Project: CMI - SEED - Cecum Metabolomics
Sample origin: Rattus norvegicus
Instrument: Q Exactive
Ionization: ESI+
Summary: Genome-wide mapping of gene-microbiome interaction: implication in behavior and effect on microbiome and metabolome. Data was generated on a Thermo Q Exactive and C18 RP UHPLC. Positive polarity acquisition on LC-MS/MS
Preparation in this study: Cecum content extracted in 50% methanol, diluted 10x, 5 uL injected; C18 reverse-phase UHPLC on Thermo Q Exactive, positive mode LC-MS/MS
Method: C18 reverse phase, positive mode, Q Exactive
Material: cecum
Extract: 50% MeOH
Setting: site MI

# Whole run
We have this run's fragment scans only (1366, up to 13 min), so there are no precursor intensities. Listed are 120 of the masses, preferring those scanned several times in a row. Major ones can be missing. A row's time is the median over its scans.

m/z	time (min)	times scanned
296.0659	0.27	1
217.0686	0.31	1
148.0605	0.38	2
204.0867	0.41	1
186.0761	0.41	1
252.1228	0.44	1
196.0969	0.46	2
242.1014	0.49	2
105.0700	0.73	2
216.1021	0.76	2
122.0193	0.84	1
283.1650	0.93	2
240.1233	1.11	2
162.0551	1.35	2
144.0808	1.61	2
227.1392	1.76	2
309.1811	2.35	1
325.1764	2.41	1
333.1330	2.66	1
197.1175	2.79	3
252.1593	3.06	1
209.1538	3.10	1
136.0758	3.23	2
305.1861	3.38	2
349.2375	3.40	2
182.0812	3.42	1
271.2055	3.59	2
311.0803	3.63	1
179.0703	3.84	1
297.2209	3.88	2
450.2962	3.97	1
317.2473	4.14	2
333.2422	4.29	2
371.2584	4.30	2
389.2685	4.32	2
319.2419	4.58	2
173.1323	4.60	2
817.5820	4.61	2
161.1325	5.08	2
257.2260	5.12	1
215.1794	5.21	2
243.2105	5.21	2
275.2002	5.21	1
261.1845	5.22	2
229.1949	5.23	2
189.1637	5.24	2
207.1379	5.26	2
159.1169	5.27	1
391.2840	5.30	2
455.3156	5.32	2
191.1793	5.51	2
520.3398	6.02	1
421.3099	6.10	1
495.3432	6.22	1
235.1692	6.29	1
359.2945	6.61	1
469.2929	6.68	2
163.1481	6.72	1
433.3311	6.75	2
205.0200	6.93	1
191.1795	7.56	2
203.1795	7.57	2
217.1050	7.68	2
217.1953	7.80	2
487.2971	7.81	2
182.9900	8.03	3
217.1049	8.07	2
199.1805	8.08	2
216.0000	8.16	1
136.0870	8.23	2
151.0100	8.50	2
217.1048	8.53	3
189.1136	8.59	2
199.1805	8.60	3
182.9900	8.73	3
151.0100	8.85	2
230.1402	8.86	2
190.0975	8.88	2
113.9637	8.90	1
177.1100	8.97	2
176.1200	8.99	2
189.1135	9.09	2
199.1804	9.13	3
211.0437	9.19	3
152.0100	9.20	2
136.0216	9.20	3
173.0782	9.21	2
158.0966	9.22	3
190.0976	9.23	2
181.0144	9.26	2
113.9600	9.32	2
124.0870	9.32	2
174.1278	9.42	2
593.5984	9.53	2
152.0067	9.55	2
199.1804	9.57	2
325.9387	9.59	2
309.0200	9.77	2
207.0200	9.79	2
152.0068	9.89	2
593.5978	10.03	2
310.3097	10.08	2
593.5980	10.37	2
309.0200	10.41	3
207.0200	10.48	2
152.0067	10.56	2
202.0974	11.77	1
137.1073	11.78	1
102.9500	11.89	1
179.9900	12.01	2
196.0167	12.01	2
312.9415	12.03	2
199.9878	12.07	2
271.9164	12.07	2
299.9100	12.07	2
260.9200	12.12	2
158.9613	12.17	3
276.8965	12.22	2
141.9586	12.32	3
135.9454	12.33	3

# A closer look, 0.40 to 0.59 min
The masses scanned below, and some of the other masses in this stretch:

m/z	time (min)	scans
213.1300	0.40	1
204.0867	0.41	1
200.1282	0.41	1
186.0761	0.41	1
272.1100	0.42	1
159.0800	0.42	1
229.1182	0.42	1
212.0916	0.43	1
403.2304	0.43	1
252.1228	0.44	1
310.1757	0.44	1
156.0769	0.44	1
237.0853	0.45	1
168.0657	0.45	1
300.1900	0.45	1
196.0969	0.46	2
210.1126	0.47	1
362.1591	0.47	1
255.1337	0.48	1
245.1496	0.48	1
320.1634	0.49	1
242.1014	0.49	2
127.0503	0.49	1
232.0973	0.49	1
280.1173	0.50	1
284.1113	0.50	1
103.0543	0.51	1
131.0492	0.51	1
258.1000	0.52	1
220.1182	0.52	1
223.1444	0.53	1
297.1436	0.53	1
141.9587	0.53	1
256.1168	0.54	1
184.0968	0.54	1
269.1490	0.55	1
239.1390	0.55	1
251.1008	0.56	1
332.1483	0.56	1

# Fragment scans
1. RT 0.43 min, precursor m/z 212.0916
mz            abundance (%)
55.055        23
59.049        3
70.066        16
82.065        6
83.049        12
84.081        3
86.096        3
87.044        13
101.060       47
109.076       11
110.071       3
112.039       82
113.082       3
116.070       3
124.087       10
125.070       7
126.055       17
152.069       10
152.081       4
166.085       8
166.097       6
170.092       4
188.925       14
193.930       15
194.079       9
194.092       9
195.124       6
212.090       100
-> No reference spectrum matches. Candidate ion formulas, none certain: C10H14NO4+, score 0.91. The first would be C10H13NO4 as [M+H]+. Under C10H14NO4+: fragment formulas: 126.055 C6H8NO2+, 112.039 C5H6NO2+, 101.060 C5H9O2+, 55.055 C4H7+. Precursor loses C2H4O2 to 152.069, C5H7NO3 to 83.049.

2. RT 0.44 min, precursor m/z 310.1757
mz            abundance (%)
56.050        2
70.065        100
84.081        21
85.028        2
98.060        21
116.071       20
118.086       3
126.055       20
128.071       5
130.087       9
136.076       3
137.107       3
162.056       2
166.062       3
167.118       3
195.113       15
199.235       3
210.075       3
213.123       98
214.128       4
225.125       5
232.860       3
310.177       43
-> Fragment formulas: 213.123 C10H17N2O3+, 70.065 C4H8N+. Likely Pro-Pro-Pro, O=C(O)C1CCCN1C(=O)C1CCCN1C(=O)C1CCCN1 or a close isomer (C15H23N3O4, [M+H]+).

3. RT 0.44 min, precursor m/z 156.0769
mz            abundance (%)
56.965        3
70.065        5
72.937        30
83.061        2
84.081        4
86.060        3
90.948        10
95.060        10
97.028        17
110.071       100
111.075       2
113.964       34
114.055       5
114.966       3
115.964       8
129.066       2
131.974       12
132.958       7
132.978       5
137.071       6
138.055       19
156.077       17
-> Fragments: 114.055 C5H8NO2+, 110.071 C5H8N3+, 97.028 C5H5O2+, 95.060 C5H7N2+, 84.081 C5H10N+, 70.065 C4H8N+. Likely histidine, NC(Cc1c[nH]cn1)C(=O)O (C6H9N3O2, [M+H]+). Likely class: Carboxylic acids and derivatives.
Structure candidates for C6H9N3O2 [M+H]+, most likely first: histidine, NC(Cc1c[nH]cn1)C(=O)O, p=0.87 | other, p=0.13

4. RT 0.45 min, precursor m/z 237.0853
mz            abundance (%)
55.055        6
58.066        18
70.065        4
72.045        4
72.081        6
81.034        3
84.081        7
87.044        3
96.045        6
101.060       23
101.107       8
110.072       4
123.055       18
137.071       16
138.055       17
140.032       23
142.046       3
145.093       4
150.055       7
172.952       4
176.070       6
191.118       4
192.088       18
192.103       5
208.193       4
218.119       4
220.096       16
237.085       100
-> Assigned product ions: 140.032 C4H7NNaO3+, 123.055 C6H7N2O+, 101.060 C5H9O2+, 58.066 C3H8N+. Best ion formula, uncertain: C9H14N2NaO4+.

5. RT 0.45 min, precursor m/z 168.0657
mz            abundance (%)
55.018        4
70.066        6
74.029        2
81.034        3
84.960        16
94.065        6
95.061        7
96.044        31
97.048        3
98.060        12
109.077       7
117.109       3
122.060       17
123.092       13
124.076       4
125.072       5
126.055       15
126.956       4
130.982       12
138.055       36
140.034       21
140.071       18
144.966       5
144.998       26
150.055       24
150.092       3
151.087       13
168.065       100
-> Composition C8H10NO3+; not identified further.

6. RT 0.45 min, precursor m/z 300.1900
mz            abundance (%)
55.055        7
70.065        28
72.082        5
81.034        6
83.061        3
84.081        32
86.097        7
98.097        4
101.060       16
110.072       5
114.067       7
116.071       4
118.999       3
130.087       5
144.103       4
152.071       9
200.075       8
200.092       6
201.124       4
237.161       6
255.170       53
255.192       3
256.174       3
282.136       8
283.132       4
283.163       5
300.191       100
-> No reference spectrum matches. Formula: undetermined. Fragments with one fitting formula: 130.087 C6H12NO2+, 86.097 C5H12N+, 84.081 C5H10N+, 81.034 C5H5O+, 70.065 C4H8N+. Often a marker: 84.081 (lysine or pipecolate immonium), 70.065 (proline immonium); isomers are possible.

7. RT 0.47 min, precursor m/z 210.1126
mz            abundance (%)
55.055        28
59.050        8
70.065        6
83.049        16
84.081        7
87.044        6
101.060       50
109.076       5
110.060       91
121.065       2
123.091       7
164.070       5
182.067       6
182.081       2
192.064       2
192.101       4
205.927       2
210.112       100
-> Composition C11H16NO3+; not identified further.
Structure candidates for C11H15NO3 [M+H]+, most likely first: 5-(4-methyl-2-oxo-1-pyridinyl)pentanoic acid, Cc1ccn(CCCCC(=O)O)c(=O)c1, p=0.06 | 5-(3-methyl-2-oxo-1-pyridinyl)pentanoic acid, Cc1cccn(CCCCC(=O)O)c1=O, p=0.04 | other, p=0.90

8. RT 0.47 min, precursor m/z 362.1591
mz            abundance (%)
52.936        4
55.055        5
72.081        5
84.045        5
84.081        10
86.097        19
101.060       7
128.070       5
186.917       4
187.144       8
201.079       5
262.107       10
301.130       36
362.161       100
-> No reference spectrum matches. Formula: undetermined. Fragments with one fitting formula: 101.060 C5H9O2+, 86.097 C5H12N+, 84.081 C5H10N+, 72.081 C4H10N+, 55.055 C4H7+. Often a marker: 86.097 (leucine or isoleucine immonium), 84.081 (lysine or pipecolate immonium); isomers are possible.

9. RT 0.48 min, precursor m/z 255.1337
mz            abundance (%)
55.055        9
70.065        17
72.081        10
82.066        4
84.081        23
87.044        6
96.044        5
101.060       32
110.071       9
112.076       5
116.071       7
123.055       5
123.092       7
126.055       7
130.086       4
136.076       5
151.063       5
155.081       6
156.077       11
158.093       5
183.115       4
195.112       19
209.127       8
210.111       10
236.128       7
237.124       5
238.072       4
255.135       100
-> Fragment formulas: 101.060 C5H9O2+, 84.081 C5H10N+. Composition C12H19N2O4+; not identified further.

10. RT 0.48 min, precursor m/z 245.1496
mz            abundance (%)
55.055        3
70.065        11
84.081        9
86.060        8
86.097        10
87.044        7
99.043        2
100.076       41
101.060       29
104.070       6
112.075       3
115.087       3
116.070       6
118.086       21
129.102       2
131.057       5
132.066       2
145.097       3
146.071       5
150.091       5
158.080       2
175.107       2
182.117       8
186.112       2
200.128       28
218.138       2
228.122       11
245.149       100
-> Composition C11H21N2O4+; not identified further. Likely class: Carboxylic acids and derivatives.

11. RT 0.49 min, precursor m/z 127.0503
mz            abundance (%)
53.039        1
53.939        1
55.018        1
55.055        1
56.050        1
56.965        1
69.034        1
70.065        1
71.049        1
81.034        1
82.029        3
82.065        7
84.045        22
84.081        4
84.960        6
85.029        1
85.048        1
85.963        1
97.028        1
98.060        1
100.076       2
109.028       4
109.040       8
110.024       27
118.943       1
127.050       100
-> Peaks explained: 110.024 C5H4NO2+, 84.045 C4H6NO+. Likely Thymine, Cc1cnc(O)nc1O (C5H6N2O2, [M+H]+).
Structure candidates for C5H6N2O2 [M+H]+, most likely first: Thymine, Cc1cnc(O)nc1O, p=0.87 | other, p=0.13

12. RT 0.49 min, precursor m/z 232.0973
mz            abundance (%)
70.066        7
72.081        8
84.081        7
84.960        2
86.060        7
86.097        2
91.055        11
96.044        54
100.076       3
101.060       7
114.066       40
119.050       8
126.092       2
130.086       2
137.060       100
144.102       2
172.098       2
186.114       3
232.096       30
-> Best ion formula, uncertain: C13H14NO3+.
Structure candidates for C13H14NO3 [M]+, most likely first: Oc1ccc[n+](CCc2ccc(O)c(O)c2)c1 (in silico), p=0.18 | other, p=0.82

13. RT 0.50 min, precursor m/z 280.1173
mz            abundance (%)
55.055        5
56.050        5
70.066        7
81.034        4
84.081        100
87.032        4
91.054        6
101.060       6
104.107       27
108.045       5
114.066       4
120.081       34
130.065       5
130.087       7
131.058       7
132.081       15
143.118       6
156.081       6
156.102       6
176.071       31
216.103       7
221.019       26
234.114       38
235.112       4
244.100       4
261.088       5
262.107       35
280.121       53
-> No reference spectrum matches. Formula: undetermined. Precursor loses H2O to 262.107. Fragments with one fitting formula: 132.081 C9H10N+, 120.081 C8H10N+, 104.107 C5H14NO+, 84.081 C5H10N+, 70.066 C4H8N+. Often a marker: 120.081 (phenylalanine immonium), 104.107 (choline), 84.081 (lysine or pipecolate immonium); isomers are possible.

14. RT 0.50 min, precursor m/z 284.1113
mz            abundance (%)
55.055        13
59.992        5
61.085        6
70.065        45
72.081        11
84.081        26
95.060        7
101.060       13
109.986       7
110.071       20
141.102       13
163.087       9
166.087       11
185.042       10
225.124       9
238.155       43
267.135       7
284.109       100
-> C11H19NNaO6+; most likely C11H19NO6 as [M+Na]+. No structure assigned. A better scan would help confirm this.

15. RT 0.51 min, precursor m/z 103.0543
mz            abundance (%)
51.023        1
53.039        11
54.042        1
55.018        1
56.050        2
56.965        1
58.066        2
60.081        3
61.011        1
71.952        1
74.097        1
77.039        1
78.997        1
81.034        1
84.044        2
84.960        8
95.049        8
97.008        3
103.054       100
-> Composition C8H7+; not identified further. A better scan would help confirm this.

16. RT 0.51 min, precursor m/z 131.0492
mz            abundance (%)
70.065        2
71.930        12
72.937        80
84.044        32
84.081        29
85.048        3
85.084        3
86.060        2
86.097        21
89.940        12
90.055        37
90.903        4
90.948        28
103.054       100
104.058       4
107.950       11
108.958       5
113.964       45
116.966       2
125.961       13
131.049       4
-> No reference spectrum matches. Formula: undetermined. Precursor loses CO to 103.054. Fragments with one fitting formula: 103.054 C8H7+, 84.081 C5H10N+. Often a marker: 84.081 (lysine or pipecolate immonium); isomers are possible.

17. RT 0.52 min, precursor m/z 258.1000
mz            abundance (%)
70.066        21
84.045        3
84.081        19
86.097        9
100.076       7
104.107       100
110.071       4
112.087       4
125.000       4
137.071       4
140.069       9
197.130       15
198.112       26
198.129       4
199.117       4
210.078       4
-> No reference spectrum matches. Candidate ion formulas, none certain: C11H17ClN3O2+, score 0.20; C10H17N3O3P+, score 0.15. Fragments with one fitting formula: 104.107 C5H14NO+, 100.076 C5H10NO+, 86.097 C5H12N+, 84.081 C5H10N+, 70.066 C4H8N+. Often a marker: 104.107 (choline), 84.081 (lysine or pipecolate immonium), 70.066 (proline immonium); isomers are possible.

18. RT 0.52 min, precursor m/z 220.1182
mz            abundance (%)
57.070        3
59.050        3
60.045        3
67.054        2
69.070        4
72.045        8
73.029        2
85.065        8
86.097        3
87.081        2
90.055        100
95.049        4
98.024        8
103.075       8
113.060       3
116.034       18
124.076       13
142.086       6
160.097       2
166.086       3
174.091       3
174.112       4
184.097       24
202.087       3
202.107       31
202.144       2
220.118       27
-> Assigned ions: 202.107 C9H16NO4+, 184.097 C9H14NO3+, 90.055 C3H8NO2+. Neutral formula C9H17NO5 ([M+H]+); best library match pantothenic acid, SMILES CC(C)(CO)C(O)C(=O)NCCC(=O)O. No standard was run, so an isomer is possible.

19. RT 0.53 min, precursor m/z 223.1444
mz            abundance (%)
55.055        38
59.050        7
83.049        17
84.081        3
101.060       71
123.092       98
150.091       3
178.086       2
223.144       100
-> Best ion formula, uncertain: C12H19N2O2+.

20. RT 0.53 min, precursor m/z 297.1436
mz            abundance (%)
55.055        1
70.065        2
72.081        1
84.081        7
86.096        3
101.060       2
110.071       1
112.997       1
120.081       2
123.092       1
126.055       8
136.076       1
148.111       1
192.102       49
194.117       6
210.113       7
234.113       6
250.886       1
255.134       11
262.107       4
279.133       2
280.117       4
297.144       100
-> C14H21N2O5+; most likely C14H20N2O5 as [M+H]+. No structure assigned. Likely class: Carboxylic acids and derivatives. A better scan would help confirm this.
Structure candidates for C14H20N2O5 [M+H]+, most likely first: CC(=O)NC(CCCCn1cc(O)c(=O)cc1C)C(=O)O (in silico), p=0.06 | CC(=O)NC(CCCCn1ccc(=O)c(O)c1C)C(=O)O (in silico), p=0.04 | CC(=O)NC(CCCCNCC(=O)c1ccco1)C(=O)O (in silico), p=0.03 | other, p=0.87

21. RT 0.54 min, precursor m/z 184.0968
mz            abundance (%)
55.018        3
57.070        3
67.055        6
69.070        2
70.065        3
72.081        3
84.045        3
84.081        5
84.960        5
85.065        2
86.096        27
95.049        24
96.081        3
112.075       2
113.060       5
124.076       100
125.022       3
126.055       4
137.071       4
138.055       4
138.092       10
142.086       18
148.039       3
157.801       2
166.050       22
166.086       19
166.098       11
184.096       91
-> Appears at about the same time as scan 18, and together they fit one molecule, C9H17NO5, as [M+H]+ there and [M+H-2H2O]+ here. That would make the ion C9H14NO3+.

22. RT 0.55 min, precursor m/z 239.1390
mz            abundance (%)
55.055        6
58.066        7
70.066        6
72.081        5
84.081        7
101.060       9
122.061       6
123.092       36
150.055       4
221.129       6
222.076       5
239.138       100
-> Fragment formulas: 123.092 C7H11N2+, 101.060 C5H9O2+, 84.081 C5H10N+. Composition C12H19N2O3+; not identified further.

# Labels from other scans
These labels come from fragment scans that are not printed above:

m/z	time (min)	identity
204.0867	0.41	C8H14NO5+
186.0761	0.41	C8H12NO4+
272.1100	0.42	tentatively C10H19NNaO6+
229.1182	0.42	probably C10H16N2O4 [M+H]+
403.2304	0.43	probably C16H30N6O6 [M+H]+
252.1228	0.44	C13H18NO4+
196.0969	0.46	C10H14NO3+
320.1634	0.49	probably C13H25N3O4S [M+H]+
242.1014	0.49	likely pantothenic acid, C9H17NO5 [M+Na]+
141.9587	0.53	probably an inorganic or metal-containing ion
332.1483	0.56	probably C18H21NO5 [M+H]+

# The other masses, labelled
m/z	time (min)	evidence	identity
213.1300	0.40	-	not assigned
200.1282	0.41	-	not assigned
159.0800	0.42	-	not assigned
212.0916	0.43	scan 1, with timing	probably [M+H-NH3]+ of the molecule that gives 229.1182 (C10H16N2O4)
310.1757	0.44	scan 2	likely Pro-Pro-Pro or an isomer, C15H23N3O4 [M+H]+
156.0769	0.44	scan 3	likely histidine, C6H9N3O2 [M+H]+
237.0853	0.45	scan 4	tentatively C9H14N2NaO4+
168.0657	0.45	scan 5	C8H10NO3+
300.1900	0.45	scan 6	not assigned
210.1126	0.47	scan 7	C11H16NO3+
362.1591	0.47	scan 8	not assigned
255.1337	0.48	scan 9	C12H19N2O4+
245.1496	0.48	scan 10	C11H21N2O4+
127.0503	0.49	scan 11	likely Thymine, C5H6N2O2 [M+H]+
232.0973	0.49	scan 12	tentatively C13H14NO3+
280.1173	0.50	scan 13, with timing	probably [M+H-NH3]+ of the molecule that gives 297.1436 (C14H20N2O5)
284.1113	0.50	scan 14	probably C11H19NO6 [M+Na]+
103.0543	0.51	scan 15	probably C8H7+
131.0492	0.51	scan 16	not assigned
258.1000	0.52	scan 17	not assigned
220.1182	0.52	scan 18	putatively pantothenic acid, C9H17NO5 [M+H]+
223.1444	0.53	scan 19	tentatively C12H19N2O2+
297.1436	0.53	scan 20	probably C14H20N2O5 [M+H]+
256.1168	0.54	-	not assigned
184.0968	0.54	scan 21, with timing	probably [M+H-2H2O]+ of the molecule that gives 220.1182 (putatively pantothenic acid)
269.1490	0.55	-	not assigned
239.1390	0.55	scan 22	C12H19N2O3+
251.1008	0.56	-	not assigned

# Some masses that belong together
- At 0.42 min, 2 masses probably come from one molecule, C10H16N2O4: 229.1182 [M+H]+ and 212.0916 [M+H-NH3]+.
- At 0.52 min, 2 masses probably come from one molecule, putatively pantothenic acid (C9H17NO5): 220.1182 [M+H]+ and 184.0968 [M+H-2H2O]+.
- At 0.53 min, 2 masses probably come from one molecule, C14H20N2O5: 297.1436 [M+H]+ and 280.1173 [M+H-NH3]+.